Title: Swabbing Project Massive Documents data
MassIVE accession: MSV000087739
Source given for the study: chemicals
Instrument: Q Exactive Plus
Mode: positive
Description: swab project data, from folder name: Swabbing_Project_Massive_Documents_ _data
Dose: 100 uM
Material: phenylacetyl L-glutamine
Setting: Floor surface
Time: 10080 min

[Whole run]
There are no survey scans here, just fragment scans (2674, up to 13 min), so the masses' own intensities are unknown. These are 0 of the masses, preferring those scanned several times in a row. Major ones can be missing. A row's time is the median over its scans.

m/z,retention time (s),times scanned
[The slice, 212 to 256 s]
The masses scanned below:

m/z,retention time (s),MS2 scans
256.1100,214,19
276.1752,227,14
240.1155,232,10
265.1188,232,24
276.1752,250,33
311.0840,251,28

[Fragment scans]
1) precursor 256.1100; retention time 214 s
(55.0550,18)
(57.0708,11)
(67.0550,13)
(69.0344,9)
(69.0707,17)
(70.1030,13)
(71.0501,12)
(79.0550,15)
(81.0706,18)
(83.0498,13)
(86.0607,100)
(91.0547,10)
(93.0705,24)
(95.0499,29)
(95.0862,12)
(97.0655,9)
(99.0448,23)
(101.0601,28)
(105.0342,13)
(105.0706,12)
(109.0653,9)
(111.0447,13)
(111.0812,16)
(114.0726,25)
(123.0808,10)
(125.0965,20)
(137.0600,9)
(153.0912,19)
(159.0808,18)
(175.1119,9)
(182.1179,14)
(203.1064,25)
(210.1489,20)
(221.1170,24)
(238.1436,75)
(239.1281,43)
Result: Low-mass fragments fit 111.0812 C7H11O+, 111.0447 C6H7O2+, 105.0706 C8H9+, 99.0448 C5H7O2+, 97.0655 C6H9O+, 95.0862 C7H11+, 95.0499 C6H7O+, 93.0705 C7H9+, 91.0547 C7H7+, 86.0607 C4H8NO+, 83.0498 C5H7O+, 81.0706 C6H9+, 79.0550 C6H7+, 71.0501 C4H7O+, 69.0707 C5H9+, 69.0344 C4H5O+, 67.0550 C5H7+, 57.0708 C4H9+, 55.0550 C4H7+.

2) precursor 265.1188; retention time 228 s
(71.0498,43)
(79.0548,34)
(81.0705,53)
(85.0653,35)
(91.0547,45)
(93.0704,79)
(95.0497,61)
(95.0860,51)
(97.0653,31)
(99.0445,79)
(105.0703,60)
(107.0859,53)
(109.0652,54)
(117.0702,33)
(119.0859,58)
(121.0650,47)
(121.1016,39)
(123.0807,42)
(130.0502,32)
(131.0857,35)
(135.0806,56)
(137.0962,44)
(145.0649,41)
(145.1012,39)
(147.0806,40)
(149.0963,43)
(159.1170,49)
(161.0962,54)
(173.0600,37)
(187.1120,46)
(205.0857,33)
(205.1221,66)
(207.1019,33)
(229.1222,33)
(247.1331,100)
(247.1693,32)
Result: Ion formula C13H17N2O4+; adduct and structure open. This scan alone may not settle the call. Confidence 0.98.
Peak assignments:
- 71.0498 = C4H7O+
- 79.0548 = C6H7+
- 81.0705 = C6H9+
- 85.0653 = C5H9O+
- 91.0547 = C7H7+
- 93.0704 = C7H9+
- 95.0497 = C6H7O+
- 95.0860 = C7H11+
- 97.0653 = C6H9O+
- 99.0445 = C5H7O2+
- 105.0703 = C8H9+
- 107.0859 = C8H11+
- 109.0652 = C7H9O+
- 117.0702 = C9H9+
- 119.0859 = C9H11+
- 121.0650 = C8H9O+
- 121.1016 = C9H13+
- 123.0807 = C8H11O+
- 130.0502 = C5H8NO3+
- 131.0857 = C10H11+
- 135.0806 = C9H11O+
- 137.0962 = C9H13O+
- 145.0649 = C10H9O+
- 145.1012 = C11H13+
- 147.0806 = C10H11O+
- 149.0963 = C10H13O+
- 159.1170 = C12H15+
- 161.0962 = C11H13O+
- 173.0600 = C11H9O2+ (loss of C2H8N2O2)
- 205.0857 = C12H13O3+ (loss of CH4N2O)
- 207.1019 = C12H15O3+ (loss of CH2N2O)

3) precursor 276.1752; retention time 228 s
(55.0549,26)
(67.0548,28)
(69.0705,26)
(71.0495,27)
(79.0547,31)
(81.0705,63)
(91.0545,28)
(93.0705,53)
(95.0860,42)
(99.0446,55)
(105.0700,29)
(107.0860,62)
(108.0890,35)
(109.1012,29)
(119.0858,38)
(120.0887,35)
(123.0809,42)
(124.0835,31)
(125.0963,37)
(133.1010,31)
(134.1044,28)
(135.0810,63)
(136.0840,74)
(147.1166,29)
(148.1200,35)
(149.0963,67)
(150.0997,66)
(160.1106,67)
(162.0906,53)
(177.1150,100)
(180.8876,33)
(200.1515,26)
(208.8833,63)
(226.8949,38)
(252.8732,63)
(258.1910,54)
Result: Best ion formula, uncertain: C20H22N+. The call may need more than this one scan.

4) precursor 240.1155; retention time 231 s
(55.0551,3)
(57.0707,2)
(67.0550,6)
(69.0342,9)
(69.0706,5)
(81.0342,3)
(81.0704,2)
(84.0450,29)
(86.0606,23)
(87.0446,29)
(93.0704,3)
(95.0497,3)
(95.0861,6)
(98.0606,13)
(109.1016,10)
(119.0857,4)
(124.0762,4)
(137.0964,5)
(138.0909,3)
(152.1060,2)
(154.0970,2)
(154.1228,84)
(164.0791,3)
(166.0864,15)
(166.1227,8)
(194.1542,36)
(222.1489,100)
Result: Low-mass fragments fit 109.1016 C8H13+, 95.0861 C7H11+, 86.0606 C4H8NO+, 84.0450 C4H6NO+, 69.0342 C4H5O+, 67.0550 C5H7+.

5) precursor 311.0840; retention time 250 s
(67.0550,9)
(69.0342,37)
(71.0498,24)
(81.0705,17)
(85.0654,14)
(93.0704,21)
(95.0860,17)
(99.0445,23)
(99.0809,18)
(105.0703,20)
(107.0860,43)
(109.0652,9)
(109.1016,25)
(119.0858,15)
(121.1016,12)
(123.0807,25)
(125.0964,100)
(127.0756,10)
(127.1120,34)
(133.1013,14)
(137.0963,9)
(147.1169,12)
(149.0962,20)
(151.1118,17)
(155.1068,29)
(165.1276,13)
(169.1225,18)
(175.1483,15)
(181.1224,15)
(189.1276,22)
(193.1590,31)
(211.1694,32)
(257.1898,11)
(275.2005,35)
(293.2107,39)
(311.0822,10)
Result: [M+H]+ of C12H14N4O4S; probably Sulfadimethoxine, COc1cc(NS(=O)(=O)c2ccc(N)cc2)nc(OC)n1 or a near isomer. This scan alone may not settle the call. Confidence 0.78.
Chance of each structure for C12H14N4O4S [M+H]+:
- 0.35 Sulfadimethoxine, COc1cc(NS(=O)(=O)c2ccc(N)cc2)nc(OC)n1
- 0.07 Sulfadoxine, COc1ncnc(NS(=O)(=O)c2ccc(N)cc2)c1OC
- 0.05 sulphamoprine, COc1cc(OC)nc(NS(=O)(=O)c2ccc(N)cc2)n1
- 0.53 something else
Peak assignments:
- 67.0550 = C5H7+
- 69.0342 = C4H5O+
- 71.0498 = C4H7O+
- 81.0705 = C6H9+
- 85.0654 = C5H9O+
- 93.0704 = C7H9+
- 95.0860 = C7H11+
- 99.0445 = C5H7O2+
- 99.0809 = C6H11O+
- 105.0703 = C8H9+
- 107.0860 = C8H11+
- 109.0652 = C7H9O+
- 109.1016 = C8H13+
- 119.0858 = C9H11+
- 121.1016 = C9H13+
- 123.0807 = C8H11O+
- 125.0964 = C8H13O+
- 127.0756 = C7H11O2+
- 133.1013 = C10H13+
- 137.0963 = C9H13O+
- 149.0962 = C10H13O+
- 151.1118 = C10H15O+
- 155.1068 = C9H15O2+
- 181.1224 = C9H15N3O+•
- 189.1276 = C11H15N3+•
- 311.0822 = precursor

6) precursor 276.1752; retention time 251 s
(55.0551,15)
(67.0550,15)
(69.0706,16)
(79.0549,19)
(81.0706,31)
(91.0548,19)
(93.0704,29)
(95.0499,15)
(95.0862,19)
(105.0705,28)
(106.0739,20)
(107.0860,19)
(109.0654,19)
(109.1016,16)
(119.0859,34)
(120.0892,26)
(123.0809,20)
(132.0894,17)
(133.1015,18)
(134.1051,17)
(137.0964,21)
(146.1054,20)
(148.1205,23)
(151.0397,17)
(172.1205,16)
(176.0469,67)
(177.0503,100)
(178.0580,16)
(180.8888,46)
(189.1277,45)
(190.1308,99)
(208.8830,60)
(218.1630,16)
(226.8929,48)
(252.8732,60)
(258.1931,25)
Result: Best ion formula, uncertain: C20H22N+. This scan alone may not settle the call. Much of the strong signal is not assigned to this ion.

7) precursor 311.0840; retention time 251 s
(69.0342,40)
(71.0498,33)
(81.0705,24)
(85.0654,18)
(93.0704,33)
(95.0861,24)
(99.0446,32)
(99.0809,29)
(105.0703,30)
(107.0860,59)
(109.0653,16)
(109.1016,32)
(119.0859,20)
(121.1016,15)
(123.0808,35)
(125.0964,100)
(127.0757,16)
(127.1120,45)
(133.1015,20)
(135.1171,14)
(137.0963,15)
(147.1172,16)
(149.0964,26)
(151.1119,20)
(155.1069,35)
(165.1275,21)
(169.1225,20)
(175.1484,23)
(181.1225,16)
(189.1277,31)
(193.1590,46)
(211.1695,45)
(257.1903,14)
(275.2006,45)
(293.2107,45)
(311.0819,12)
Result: [M+H]+ of C12H14N4O4S; probably Sulfadimethoxine, COc1cc(NS(=O)(=O)c2ccc(N)cc2)nc(OC)n1 or a near isomer. This scan alone may not settle the call. Confidence 0.79.
Chance of each structure for C12H14N4O4S [M+H]+:
- 0.35 Sulfadimethoxine, COc1cc(NS(=O)(=O)c2ccc(N)cc2)nc(OC)n1
- 0.07 Sulfadoxine, COc1ncnc(NS(=O)(=O)c2ccc(N)cc2)c1OC
- 0.05 sulphamoprine, COc1cc(OC)nc(NS(=O)(=O)c2ccc(N)cc2)n1
- 0.53 something else
Peak assignments:
- 69.0342 = C4H5O+
- 71.0498 = C4H7O+
- 81.0705 = C6H9+
- 85.0654 = C5H9O+
- 93.0704 = C7H9+
- 95.0861 = C7H11+
- 99.0446 = C5H7O2+
- 99.0809 = C6H11O+
- 105.0703 = C8H9+
- 107.0860 = C8H11+
- 109.0653 = C7H9O+
- 109.1016 = C8H13+
- 119.0859 = C9H11+
- 121.1016 = C9H13+
- 123.0808 = C8H11O+
- 125.0964 = C8H13O+
- 127.0757 = C7H11O2+
- 133.1015 = C10H13+
- 135.1171 = C10H15+
- 137.0963 = C9H13O+
- 149.0964 = C10H13O+
- 151.1119 = C10H15O+
- 155.1069 = C9H15O2+
- 181.1225 = C9H15N3O+•
- 311.0819 = precursor

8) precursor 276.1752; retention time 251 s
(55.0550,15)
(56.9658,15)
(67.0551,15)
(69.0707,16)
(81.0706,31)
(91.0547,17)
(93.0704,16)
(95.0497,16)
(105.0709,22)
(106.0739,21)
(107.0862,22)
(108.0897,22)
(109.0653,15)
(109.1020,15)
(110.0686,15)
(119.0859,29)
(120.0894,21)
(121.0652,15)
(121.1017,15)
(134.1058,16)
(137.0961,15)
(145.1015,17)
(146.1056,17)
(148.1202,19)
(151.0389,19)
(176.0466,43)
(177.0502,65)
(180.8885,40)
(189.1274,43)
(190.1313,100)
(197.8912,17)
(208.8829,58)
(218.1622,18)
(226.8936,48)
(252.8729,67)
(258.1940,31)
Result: Best ion formula, uncertain: C20H22N+. This scan alone may not settle the call. Much of the strong signal is not assigned to this ion.

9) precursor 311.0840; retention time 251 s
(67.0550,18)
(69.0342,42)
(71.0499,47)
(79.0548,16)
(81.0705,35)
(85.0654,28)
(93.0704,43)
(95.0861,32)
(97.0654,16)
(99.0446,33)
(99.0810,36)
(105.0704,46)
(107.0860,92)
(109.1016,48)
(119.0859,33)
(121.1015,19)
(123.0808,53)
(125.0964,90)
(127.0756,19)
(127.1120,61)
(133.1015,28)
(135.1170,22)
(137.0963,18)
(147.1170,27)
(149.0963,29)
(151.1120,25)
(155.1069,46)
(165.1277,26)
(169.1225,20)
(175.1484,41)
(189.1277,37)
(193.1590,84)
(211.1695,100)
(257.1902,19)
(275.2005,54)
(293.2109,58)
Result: Best ion formula, uncertain: C12H15N4O4S+. This scan alone may not settle the call. Confidence 0.84.
Peak assignments:
- 67.0550 = C5H7+
- 69.0342 = C4H5O+
- 71.0499 = C4H7O+
- 79.0548 = C6H7+
- 81.0705 = C6H9+
- 85.0654 = C5H9O+
- 93.0704 = C7H9+
- 95.0861 = C7H11+
- 97.0654 = C6H9O+
- 99.0446 = C5H7O2+
- 99.0810 = C6H11O+
- 105.0704 = C8H9+
- 107.0860 = C8H11+
- 109.1016 = C8H13+
- 119.0859 = C9H11+
- 121.1015 = C9H13+
- 123.0808 = C8H11O+
- 125.0964 = C8H13O+
- 127.0756 = C7H11O2+
- 133.1015 = C10H13+
- 135.1170 = C10H15+
- 137.0963 = C9H13O+
- 149.0963 = C10H13O+
- 151.1120 = C10H15O+
- 155.1069 = C9H15O2+

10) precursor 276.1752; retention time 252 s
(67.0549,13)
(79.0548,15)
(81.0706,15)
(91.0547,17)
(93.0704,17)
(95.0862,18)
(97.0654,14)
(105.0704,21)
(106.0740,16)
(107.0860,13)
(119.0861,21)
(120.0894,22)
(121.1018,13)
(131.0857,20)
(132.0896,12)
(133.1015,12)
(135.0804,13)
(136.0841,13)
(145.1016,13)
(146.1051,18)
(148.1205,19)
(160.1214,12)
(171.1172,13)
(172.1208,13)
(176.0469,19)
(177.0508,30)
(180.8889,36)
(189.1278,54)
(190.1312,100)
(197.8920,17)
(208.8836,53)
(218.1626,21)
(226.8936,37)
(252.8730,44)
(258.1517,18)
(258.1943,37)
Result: Best ion formula, uncertain: C20H22N+. This scan alone may not settle the call. Much of the strong signal is not assigned to this ion.

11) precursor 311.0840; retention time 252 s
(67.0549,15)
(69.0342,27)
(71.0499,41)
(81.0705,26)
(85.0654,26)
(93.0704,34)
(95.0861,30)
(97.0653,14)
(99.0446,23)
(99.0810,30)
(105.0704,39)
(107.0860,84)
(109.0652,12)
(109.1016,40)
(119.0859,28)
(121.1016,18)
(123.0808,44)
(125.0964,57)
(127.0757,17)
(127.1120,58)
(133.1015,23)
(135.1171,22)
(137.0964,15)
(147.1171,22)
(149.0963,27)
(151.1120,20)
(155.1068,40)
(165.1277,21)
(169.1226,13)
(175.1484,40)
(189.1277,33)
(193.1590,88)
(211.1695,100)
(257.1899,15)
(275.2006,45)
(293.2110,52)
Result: Best ion formula, uncertain: C12H15N4O4S+. This scan alone may not settle the call. Confidence 0.79.
Peak assignments:
- 67.0549 = C5H7+
- 69.0342 = C4H5O+
- 71.0499 = C4H7O+
- 81.0705 = C6H9+
- 85.0654 = C5H9O+
- 93.0704 = C7H9+
- 95.0861 = C7H11+
- 97.0653 = C6H9O+
- 99.0446 = C5H7O2+
- 99.0810 = C6H11O+
- 105.0704 = C8H9+
- 107.0860 = C8H11+
- 109.0652 = C7H9O+
- 109.1016 = C8H13+
- 119.0859 = C9H11+
- 121.1016 = C9H13+
- 123.0808 = C8H11O+
- 125.0964 = C8H13O+
- 127.0757 = C7H11O2+
- 133.1015 = C10H13+
- 135.1171 = C10H15+
- 137.0964 = C9H13O+
- 149.0963 = C10H13O+
- 151.1120 = C10H15O+
- 155.1068 = C9H15O2+

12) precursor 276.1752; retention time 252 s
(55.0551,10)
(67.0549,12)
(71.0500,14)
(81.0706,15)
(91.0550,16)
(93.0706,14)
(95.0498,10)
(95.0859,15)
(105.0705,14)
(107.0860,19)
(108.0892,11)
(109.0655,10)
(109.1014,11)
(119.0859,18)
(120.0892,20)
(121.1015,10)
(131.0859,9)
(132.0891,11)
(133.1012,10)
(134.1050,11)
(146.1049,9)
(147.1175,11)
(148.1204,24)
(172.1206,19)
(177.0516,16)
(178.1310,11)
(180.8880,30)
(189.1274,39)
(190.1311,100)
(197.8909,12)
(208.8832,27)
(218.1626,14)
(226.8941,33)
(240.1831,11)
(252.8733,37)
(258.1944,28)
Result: Best ion formula, uncertain: C20H22N+. This scan alone may not settle the call. Much of the strong signal is not assigned to this ion.

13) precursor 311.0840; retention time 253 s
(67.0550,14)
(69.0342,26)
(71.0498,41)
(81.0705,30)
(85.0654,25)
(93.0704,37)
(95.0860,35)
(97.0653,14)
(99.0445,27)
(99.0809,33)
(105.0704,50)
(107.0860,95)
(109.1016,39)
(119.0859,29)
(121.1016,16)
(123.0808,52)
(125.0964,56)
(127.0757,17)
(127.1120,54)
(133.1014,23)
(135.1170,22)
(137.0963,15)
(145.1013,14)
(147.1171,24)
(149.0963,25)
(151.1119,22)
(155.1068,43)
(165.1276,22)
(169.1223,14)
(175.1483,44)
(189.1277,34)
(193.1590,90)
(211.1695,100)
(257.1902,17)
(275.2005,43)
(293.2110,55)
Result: Best ion formula, uncertain: C12H15N4O4S+. This scan alone may not settle the call. Confidence 0.78.
Peak assignments:
- 67.0550 = C5H7+
- 69.0342 = C4H5O+
- 71.0498 = C4H7O+
- 81.0705 = C6H9+
- 85.0654 = C5H9O+
- 93.0704 = C7H9+
- 95.0860 = C7H11+
- 97.0653 = C6H9O+
- 99.0445 = C5H7O2+
- 99.0809 = C6H11O+
- 105.0704 = C8H9+
- 107.0860 = C8H11+
- 109.1016 = C8H13+
- 119.0859 = C9H11+
- 121.1016 = C9H13+
- 123.0808 = C8H11O+
- 125.0964 = C8H13O+
- 127.0757 = C7H11O2+
- 133.1014 = C10H13+
- 135.1170 = C10H15+
- 137.0963 = C9H13O+
- 149.0963 = C10H13O+
- 151.1119 = C10H15O+
- 155.1068 = C9H15O2+

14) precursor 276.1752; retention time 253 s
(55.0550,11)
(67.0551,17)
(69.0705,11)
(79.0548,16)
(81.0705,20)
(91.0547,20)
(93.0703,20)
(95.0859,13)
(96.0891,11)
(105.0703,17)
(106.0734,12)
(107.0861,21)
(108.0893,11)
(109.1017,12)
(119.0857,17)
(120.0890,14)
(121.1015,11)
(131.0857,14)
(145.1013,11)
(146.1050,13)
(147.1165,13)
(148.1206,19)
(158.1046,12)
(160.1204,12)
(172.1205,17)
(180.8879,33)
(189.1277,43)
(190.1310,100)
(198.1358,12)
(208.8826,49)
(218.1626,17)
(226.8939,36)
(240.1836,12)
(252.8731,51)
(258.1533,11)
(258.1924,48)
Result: Best ion formula, uncertain: C20H22N+. This scan alone may not settle the call.

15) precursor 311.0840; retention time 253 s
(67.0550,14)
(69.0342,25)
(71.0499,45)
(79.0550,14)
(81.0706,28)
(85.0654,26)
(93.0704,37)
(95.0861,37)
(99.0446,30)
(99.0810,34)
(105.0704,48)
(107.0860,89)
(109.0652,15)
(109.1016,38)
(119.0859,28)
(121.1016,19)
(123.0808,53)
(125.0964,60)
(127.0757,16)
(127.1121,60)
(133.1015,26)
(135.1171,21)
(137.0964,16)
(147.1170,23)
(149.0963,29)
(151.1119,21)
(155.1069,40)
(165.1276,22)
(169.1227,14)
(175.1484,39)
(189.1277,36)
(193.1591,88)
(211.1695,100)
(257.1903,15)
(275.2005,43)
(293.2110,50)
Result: Best ion formula, uncertain: C12H15N4O4S+. This scan alone may not settle the call. Confidence 0.66.
Peak assignments:
- 67.0550 = C5H7+
- 69.0342 = C4H5O+
- 71.0499 = C4H7O+
- 79.0550 = C6H7+
- 81.0706 = C6H9+
- 85.0654 = C5H9O+
- 93.0704 = C7H9+
- 95.0861 = C7H11+
- 99.0446 = C5H7O2+
- 99.0810 = C6H11O+
- 105.0704 = C8H9+
- 107.0860 = C8H11+
- 109.0652 = C7H9O+
- 109.1016 = C8H13+
- 119.0859 = C9H11+
- 121.1016 = C9H13+
- 123.0808 = C8H11O+
- 125.0964 = C8H13O+
- 127.0757 = C7H11O2+
- 133.1015 = C10H13+
- 135.1171 = C10H15+
- 137.0964 = C9H13O+
- 149.0963 = C10H13O+
- 151.1119 = C10H15O+
- 155.1069 = C9H15O2+
- 189.1277 = C11H15N3+•

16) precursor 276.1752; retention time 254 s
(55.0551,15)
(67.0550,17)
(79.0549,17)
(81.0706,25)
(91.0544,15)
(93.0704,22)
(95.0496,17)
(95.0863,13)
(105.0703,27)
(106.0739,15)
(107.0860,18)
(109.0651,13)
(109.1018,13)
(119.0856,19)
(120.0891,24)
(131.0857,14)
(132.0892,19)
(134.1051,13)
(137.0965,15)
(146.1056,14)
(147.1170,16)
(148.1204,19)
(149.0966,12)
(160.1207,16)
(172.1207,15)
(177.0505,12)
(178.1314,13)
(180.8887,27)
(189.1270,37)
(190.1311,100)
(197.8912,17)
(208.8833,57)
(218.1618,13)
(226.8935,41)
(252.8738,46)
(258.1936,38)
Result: Best ion formula, uncertain: C20H22N+. This scan alone may not settle the call.

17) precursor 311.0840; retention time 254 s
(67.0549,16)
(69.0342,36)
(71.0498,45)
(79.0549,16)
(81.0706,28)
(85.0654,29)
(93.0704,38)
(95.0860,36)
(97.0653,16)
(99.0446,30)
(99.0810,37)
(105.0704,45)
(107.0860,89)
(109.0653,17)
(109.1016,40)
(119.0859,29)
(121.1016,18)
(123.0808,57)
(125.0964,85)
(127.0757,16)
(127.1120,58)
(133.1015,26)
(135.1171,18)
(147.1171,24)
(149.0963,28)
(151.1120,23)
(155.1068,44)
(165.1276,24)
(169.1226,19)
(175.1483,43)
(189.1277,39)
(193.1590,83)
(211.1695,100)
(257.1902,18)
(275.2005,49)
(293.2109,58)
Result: Best ion formula, uncertain: C12H15N4O4S+. This scan alone may not settle the call. Confidence 0.64.
Peak assignments:
- 67.0549 = C5H7+
- 69.0342 = C4H5O+
- 71.0498 = C4H7O+
- 79.0549 = C6H7+
- 81.0706 = C6H9+
- 85.0654 = C5H9O+
- 93.0704 = C7H9+
- 95.0860 = C7H11+
- 97.0653 = C6H9O+
- 99.0446 = C5H7O2+
- 99.0810 = C6H11O+
- 105.0704 = C8H9+
- 107.0860 = C8H11+
- 109.0653 = C7H9O+
- 109.1016 = C8H13+
- 119.0859 = C9H11+
- 121.1016 = C9H13+
- 123.0808 = C8H11O+
- 125.0964 = C8H13O+
- 127.0757 = C7H11O2+
- 133.1015 = C10H13+
- 135.1171 = C10H15+
- 149.0963 = C10H13O+
- 151.1120 = C10H15O+
- 155.1068 = C9H15O2+

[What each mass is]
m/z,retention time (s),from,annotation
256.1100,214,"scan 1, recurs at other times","unknown (perhaps background, or a peak's tail)"
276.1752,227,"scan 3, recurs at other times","tentatively C20H22N+ (perhaps background, or a peak's tail)"
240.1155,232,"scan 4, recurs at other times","unknown (perhaps background, or a peak's tail)"
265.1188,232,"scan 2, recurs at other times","probably C13H17N2O4+ (perhaps background, or a peak's tail)"
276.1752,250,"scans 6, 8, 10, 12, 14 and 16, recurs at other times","tentatively C20H22N+ (the spectrum may be mixed) (perhaps background, or a peak's tail)"
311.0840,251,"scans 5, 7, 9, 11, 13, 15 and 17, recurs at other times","likely Sulfadimethoxine or an isomer, C12H14N4O4S [M+H]+, often an added standard (perhaps background, or a peak's tail)"